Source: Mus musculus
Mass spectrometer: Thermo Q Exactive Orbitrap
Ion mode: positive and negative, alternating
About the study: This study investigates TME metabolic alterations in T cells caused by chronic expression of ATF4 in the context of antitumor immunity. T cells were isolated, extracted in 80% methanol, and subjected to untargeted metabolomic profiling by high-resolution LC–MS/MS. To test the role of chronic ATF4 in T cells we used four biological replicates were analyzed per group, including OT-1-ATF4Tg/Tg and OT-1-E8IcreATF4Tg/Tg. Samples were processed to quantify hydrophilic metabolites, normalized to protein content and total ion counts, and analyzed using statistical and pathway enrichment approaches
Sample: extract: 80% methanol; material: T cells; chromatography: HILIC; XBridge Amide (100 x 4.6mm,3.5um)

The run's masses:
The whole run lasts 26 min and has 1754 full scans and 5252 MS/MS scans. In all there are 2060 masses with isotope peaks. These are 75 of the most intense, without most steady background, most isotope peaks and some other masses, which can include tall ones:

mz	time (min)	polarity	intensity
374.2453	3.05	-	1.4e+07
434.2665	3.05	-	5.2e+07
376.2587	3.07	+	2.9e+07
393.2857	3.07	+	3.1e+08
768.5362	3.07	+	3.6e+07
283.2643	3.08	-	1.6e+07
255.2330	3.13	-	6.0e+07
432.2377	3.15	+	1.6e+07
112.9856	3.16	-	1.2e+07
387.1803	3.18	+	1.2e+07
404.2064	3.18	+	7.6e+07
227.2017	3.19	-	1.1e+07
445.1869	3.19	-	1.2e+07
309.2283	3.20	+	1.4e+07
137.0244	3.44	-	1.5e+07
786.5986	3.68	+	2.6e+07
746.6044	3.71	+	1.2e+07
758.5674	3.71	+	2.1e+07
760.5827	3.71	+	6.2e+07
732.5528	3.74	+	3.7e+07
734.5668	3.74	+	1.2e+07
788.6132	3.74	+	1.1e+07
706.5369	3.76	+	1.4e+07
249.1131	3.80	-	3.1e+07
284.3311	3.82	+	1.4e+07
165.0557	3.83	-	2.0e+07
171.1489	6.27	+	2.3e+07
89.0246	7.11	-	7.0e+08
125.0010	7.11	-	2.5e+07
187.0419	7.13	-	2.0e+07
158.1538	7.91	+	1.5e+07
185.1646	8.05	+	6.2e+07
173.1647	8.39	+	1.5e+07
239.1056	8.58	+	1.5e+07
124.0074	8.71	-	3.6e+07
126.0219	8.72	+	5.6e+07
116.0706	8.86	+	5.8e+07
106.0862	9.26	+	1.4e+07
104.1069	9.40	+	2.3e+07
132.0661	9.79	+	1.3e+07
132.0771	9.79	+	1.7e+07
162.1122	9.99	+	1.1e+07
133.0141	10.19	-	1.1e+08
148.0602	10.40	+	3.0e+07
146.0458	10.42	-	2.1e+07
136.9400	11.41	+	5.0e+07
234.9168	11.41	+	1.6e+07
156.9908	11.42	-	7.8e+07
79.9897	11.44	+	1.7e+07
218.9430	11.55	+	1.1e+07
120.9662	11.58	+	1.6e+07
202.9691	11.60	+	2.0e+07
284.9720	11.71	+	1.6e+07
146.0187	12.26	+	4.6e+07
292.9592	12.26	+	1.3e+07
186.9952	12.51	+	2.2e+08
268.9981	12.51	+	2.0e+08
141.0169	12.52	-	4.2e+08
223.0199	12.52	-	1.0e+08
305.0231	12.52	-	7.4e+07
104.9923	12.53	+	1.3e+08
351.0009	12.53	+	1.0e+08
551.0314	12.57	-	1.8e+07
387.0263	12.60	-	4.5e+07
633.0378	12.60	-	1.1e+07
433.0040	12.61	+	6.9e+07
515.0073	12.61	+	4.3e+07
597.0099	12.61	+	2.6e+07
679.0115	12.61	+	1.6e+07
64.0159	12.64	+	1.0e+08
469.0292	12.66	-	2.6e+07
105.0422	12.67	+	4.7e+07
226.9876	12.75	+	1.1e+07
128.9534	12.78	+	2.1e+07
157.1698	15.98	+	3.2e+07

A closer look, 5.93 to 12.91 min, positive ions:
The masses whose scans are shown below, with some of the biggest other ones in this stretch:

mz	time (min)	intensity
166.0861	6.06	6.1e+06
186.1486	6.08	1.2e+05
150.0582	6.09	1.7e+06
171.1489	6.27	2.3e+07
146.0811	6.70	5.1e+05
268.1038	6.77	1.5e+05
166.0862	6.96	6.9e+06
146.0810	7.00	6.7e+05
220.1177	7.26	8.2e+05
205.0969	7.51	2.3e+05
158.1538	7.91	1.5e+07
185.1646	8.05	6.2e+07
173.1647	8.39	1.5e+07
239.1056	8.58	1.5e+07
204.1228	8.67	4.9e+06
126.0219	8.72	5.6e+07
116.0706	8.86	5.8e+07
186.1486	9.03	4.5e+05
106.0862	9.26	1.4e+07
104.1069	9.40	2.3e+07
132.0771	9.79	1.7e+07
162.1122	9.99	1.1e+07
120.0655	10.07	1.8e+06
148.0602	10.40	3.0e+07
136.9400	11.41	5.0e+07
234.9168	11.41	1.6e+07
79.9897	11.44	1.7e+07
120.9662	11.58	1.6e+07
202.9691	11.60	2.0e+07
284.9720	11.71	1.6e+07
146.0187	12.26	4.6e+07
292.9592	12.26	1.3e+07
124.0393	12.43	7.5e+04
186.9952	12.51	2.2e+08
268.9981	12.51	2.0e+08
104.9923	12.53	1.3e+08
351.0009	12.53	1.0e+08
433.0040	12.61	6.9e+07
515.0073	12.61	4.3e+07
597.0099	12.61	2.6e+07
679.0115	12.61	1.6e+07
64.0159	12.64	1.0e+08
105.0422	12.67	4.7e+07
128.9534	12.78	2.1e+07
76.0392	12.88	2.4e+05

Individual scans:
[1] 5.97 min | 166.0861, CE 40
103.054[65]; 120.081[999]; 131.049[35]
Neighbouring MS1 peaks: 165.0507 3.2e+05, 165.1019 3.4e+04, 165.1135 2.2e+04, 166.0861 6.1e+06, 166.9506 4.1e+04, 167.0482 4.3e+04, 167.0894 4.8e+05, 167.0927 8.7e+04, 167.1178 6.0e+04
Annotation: Phenylalanine, NC(Cc1ccccc1)C(=O)O; C9H11NO2, [M+H]+. No standard was run. Confidence 0.94. Class: Carboxylic acids and derivatives.
Structure candidates for C9H11NO2 [M+H]+, most likely first:
  Phenylalanine, NC(Cc1ccccc1)C(=O)O: 0.94
  other: 0.06
Peak formulas, by exact mass:
  m/z 103.054 C8H7+ (CH5NO2 lost)
  m/z 120.081 C8H10N+ phenylalanine immonium

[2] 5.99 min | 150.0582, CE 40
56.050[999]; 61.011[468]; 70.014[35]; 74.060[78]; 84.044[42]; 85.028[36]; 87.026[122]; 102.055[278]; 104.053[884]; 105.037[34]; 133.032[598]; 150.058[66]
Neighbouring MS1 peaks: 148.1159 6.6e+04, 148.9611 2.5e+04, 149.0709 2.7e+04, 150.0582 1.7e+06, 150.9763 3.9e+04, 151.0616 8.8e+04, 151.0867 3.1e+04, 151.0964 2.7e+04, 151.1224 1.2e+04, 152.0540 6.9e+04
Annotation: C5H11NO2S, seen as [M+H]+. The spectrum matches Methionine, CSCCC(N)C(=O)O (MSI level 2). (Organic acids and derivatives / Carboxylic acids and derivatives).
Peak formulas, by exact mass:
  m/z 56.050 C3H6N+ (C2H6O2S lost)
  m/z 61.011 C2H5S+ (C3H7NO2 lost)
  m/z 74.060 C3H8NO+ (C2H4OS lost)
  m/z 84.044 C4H6NO+
  m/z 85.028 C4H5O2+
  m/z 87.026 C4H7S+ (CH5NO2 lost)
  m/z 102.055 C4H8NO2+ (CH4S lost)
  m/z 104.053 C4H10NS+ (CH2O2 lost)
  m/z 105.037 C4H9OS+ (CH3NO lost)
  m/z 133.032 C5H9O2S+ (NH3 lost)
  m/z 150.058 C5H12NO2S+ (precursor)

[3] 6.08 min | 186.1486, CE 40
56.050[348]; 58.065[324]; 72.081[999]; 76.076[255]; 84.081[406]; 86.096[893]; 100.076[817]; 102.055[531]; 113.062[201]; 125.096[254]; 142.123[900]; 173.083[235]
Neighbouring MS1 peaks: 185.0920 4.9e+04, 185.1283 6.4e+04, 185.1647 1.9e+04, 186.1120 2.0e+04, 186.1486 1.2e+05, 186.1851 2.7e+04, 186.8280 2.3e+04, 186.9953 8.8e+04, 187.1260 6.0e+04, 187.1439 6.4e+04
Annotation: Composition C10H20NO2+; not identified further. Confidence 0.99.
Peak formulas, by exact mass:
  m/z 56.050 C3H6N+
  m/z 58.065 C3H8N+
  m/z 72.081 C4H10N+
  m/z 76.076 C3H10NO+
  m/z 84.081 C5H10N+
  m/z 86.096 C5H12N+
  m/z 100.076 C5H10NO+ (C5H10O lost)
  m/z 102.055 C4H8NO2+ (C6H12 lost)
  m/z 125.096 C8H13O+ (C2H7NO lost)
  m/z 142.123 C8H16NO+ (C2H4O lost)

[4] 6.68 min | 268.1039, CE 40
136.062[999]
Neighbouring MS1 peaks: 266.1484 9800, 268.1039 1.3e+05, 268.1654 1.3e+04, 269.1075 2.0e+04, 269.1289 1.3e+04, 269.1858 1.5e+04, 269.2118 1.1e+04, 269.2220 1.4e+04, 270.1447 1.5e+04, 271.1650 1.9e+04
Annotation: Tentative composition C10H14N5O4+. Confidence 0.75.
Structure candidates for C10H13N5O4 [M+H]+, most likely first:
  2-(hydroxymethyl)-5-(2-imino-1H-purin-9-yl)oxolane-3,4-diol, N=c1nc2c(c[nH]1)ncn2C1OC(CO)C(O)C1O: 0.14
  Adenosine, Nc1ncnc2c1ncn2C1OC(CO)C(O)C1O: 0.04
  2-(6-aminopurin-9-yl)oxane-3,4,5-triol, Nc1ncnc2c1ncn2C1OCC(O)C(O)C1O: 0.04
  other: 0.78
Peak formulas, by exact mass:
  m/z 136.062 C5H6N5+

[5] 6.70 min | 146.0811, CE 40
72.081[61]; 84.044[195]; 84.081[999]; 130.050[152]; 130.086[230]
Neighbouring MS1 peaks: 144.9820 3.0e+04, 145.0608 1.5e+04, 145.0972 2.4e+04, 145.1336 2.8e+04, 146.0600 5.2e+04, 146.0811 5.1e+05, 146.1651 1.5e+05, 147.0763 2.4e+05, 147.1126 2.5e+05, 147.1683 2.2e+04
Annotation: Composition C6H12NO3+; not identified further. Confidence 1.00.
Peak formulas, by exact mass:
  m/z 72.081 C4H10N+ (C2H2O3 lost)
  m/z 84.044 C4H6NO+ (C2H6O2 lost)
  m/z 84.081 C5H10N+ (CH2O3 lost)
  m/z 130.050 C5H8NO3+ (CH4 lost)

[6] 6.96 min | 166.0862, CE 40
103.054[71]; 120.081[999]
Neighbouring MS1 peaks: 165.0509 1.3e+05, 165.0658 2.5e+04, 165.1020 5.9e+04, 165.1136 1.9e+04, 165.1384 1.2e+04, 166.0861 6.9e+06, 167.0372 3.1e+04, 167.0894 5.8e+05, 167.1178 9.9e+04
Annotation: Composition C9H12NO2+; not identified further. Confidence 1.00. Class: Carboxylic acids and derivatives.
Peak formulas, by exact mass:
  m/z 103.054 C8H7+ (CH5NO2 lost)
  m/z 120.081 C8H10N+ (CH2O2 lost)

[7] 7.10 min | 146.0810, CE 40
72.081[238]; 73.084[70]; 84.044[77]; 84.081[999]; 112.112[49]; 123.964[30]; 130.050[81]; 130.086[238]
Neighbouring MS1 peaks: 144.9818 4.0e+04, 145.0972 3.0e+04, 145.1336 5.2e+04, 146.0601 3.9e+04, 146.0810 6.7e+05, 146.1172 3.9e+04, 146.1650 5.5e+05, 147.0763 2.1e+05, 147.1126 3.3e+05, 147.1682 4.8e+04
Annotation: Ion C6H12NO3+, likely [M+H]+ of C6H11NO3; structure open. Confidence 0.86.
Peak formulas, by exact mass:
  m/z 72.081 C4H10N+ (C2H2O3 lost)
  m/z 84.044 C4H6NO+ (C2H6O2 lost)
  m/z 84.081 C5H10N+ (CH2O3 lost)
  m/z 130.050 C5H8NO3+ (CH4 lost)

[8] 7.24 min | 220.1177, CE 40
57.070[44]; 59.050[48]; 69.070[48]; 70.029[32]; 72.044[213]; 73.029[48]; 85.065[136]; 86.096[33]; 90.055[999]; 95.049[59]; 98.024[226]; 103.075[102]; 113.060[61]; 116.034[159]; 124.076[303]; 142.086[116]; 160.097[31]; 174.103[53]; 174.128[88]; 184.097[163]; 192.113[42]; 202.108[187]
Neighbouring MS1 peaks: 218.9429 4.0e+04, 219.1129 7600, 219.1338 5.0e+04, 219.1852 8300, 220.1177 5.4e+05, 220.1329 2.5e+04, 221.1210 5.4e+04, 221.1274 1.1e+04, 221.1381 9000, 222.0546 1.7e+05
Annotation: pantothenic acid, C9H17NO5, [M+H]+, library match (level 2). SMILES CC(C)(CO)C(O)C(=O)NCCC(=O)O. (Organic oxygen compounds / Organooxygen compounds).
Peak formulas, by exact mass:
  m/z 57.070 C4H9+
  m/z 59.050 C3H7O+
  m/z 69.070 C5H9+
  m/z 70.029 C3H4NO+
  m/z 72.044 C3H6NO+
  m/z 73.029 C3H5O2+
  m/z 85.065 C5H9O+
  m/z 86.096 C5H12N+
  m/z 90.055 C3H8NO2+
  m/z 95.049 C6H7O+
  m/z 98.024 C4H4NO2+
  m/z 103.075 C5H11O2+ from *C(O)C(C)(C)CO
  m/z 113.060 C6H9O2+
  m/z 116.034 C4H6NO3+ from *C(=O)NCCC(=O)O
  m/z 124.076 C7H10NO+
  m/z 142.086 C7H12NO2+ (C2H6O3 lost)
  m/z 160.097 C7H14NO3+ from *CNC(=O)C(O)C(C)(C)CO
  m/z 184.097 C9H14NO3+ (2 H2O lost)
  m/z 202.108 C9H16NO4+ (H2O lost)

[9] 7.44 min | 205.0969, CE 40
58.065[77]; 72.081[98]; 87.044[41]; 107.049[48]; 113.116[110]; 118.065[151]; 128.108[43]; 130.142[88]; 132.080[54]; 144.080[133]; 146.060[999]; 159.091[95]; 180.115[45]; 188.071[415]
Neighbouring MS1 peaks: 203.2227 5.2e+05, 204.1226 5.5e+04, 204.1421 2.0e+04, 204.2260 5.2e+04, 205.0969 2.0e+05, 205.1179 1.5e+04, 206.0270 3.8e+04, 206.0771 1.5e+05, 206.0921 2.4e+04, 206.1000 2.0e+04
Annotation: Level 3: C11H12N2O2 | [M+H]+ | Tryptophan or isomer | NC(Cc1c[nH]c2ccccc12)C(=O)O Could also be O=C(O)CNCc1c[nH]c2ccccc12. Compound class: Indoles and derivatives.
Peak formulas, by exact mass:
  m/z 118.065 C8H8N+ (C3H5NO2 lost)
  m/z 144.080 C10H10N+ (CH3NO2 lost)
  m/z 146.060 C9H8NO+ (C2H5NO lost)
  m/z 159.091 C10H11N2+ (CH2O2 lost)
  m/z 188.071 C11H10NO2+ (NH3 lost)

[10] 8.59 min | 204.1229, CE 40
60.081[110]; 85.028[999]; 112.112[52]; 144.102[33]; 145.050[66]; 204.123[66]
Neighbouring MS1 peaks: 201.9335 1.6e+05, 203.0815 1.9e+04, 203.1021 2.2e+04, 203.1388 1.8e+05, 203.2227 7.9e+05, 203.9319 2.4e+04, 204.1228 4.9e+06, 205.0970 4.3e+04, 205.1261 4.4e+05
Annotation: Composition C9H18NO4+; not identified further. Confidence 1.00. Class: Carboxylic acids and derivatives.
Peak formulas, by exact mass:
  m/z 60.081 C3H10N+
  m/z 85.028 C4H5O2+
  m/z 112.112 C7H14N+ (C2H4O4 lost)
  m/z 145.050 C6H9O4+ (C3H9N lost)
  m/z 204.123 C9H18NO4+ (precursor)

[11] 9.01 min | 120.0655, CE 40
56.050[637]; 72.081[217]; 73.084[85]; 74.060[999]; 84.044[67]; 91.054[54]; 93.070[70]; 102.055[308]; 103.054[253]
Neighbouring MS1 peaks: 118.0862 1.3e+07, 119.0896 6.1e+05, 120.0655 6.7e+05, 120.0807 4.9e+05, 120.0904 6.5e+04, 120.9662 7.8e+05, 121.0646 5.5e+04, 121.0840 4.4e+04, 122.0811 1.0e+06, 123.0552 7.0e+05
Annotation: Ion C4H10NO3+, likely [M+H]+ of C4H9NO3; structure open. Confidence 0.97. Class: Carboxylic acids and derivatives.
Structure candidates for C4H9NO3 [M+H]+, most likely first:
  threonine, CC(O)C(N)C(=O)O: 0.16
  other: 0.84
Peak formulas, by exact mass:
  m/z 56.050 C3H6N+ (CH2O2 + H2O lost)
  m/z 74.060 C3H8NO+ (CH2O2 lost)
  m/z 84.044 C4H6NO+ (2 H2O lost)
  m/z 102.055 C4H8NO2+ (H2O lost)

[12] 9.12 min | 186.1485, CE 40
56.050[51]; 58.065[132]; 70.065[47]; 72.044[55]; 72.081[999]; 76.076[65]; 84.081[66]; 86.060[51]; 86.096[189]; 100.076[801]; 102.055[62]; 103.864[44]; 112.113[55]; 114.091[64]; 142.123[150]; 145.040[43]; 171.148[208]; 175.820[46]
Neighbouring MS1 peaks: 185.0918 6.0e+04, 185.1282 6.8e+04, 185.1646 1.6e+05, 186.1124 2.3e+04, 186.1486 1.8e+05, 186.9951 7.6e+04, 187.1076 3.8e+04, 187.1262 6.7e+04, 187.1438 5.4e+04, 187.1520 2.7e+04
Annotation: Composition C10H20NO2+; not identified further. Confidence 0.99.
Peak formulas, by exact mass:
  m/z 56.050 C3H6N+
  m/z 58.065 C3H8N+
  m/z 70.065 C4H8N+
  m/z 72.044 C3H6NO+
  m/z 72.081 C4H10N+
  m/z 76.076 C3H10NO+
  m/z 84.081 C5H10N+
  m/z 86.060 C4H8NO+
  m/z 86.096 C5H12N+
  m/z 100.076 C5H10NO+ (C5H10O lost)
  m/z 102.055 C4H8NO2+ (C6H12 lost)
  m/z 112.113 C7H14N+ (C3H6O2 lost)
  m/z 114.091 C6H12NO+ (C4H8O lost)
  m/z 142.123 C8H16NO+ (C2H4O lost)

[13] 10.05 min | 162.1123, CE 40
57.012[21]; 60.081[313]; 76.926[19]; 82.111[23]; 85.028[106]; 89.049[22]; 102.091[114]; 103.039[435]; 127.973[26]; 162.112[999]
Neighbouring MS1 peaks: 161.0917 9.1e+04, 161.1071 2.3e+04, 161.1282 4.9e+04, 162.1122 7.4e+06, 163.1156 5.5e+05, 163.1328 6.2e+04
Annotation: Composition C7H16NO3+; not identified further. Confidence 1.00.
Peak formulas, by exact mass:
  m/z 60.081 C3H10N+
  m/z 85.028 C4H5O2+
  m/z 102.091 C5H12NO+ (C2H4O2 lost)
  m/z 103.039 C4H7O3+ (C3H9N lost)
  m/z 162.112 C7H16NO3+ (precursor)

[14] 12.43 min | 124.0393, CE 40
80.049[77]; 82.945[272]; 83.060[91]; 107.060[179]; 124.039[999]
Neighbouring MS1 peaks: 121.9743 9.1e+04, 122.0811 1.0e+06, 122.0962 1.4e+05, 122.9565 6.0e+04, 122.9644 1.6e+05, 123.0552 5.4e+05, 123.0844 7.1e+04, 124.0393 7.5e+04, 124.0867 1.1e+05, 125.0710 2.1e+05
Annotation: Composition C6H6NO2+; not identified further. The spectrum may be mixed.

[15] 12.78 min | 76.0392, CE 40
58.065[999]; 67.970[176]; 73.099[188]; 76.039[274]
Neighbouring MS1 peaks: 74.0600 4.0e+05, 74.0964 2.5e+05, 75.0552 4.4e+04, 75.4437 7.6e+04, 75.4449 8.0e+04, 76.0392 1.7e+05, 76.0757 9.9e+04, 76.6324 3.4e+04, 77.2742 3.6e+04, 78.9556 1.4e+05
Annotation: Tentative composition C2H6NO2+. Much of the strong signal is not assigned to this ion. The spectrum may be mixed.

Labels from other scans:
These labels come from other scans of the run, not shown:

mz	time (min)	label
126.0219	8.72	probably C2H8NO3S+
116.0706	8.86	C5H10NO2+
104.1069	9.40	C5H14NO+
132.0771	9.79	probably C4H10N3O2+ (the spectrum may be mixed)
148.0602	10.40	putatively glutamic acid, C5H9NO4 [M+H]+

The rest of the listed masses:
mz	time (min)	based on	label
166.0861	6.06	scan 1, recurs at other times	Phenylalanine, C9H11NO2 [M+H]+ (perhaps background, or a peak's tail)
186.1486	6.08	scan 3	C10H20NO2+
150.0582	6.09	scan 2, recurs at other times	putatively Methionine, C5H11NO2S [M+H]+ (perhaps background, or a peak's tail)
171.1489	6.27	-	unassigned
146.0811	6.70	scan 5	C6H12NO3+
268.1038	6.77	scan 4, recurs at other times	tentatively C10H14N5O4+ (perhaps background, or a peak's tail)
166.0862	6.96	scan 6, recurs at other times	C9H12NO2+ (perhaps background, or a peak's tail)
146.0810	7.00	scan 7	probably C6H11NO3 [M+H]+
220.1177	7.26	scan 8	putatively pantothenic acid, C9H17NO5 [M+H]+
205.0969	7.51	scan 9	tentatively Tryptophan or an isomer, C11H12N2O2 [M+H]+
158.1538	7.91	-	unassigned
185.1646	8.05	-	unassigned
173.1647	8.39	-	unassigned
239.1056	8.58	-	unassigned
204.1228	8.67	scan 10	C9H18NO4+
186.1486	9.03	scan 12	C10H20NO2+
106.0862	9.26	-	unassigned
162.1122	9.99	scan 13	C7H16NO3+
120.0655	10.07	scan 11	probably C4H9NO3 [M+H]+
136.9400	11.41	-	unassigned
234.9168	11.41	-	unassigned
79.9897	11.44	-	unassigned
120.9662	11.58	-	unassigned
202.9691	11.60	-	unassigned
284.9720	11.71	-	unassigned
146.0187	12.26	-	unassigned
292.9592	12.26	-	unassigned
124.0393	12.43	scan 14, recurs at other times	probably C6H6NO2+ (the spectrum may be mixed) (perhaps background, or a peak's tail)
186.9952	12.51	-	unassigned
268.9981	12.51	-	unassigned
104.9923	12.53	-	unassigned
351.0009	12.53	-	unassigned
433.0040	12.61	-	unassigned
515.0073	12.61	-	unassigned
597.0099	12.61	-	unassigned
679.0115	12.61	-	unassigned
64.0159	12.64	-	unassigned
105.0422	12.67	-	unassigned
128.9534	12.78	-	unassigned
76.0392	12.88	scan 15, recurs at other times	tentatively C2H6NO2+ (the spectrum may be mixed) (perhaps background, or a peak's tail)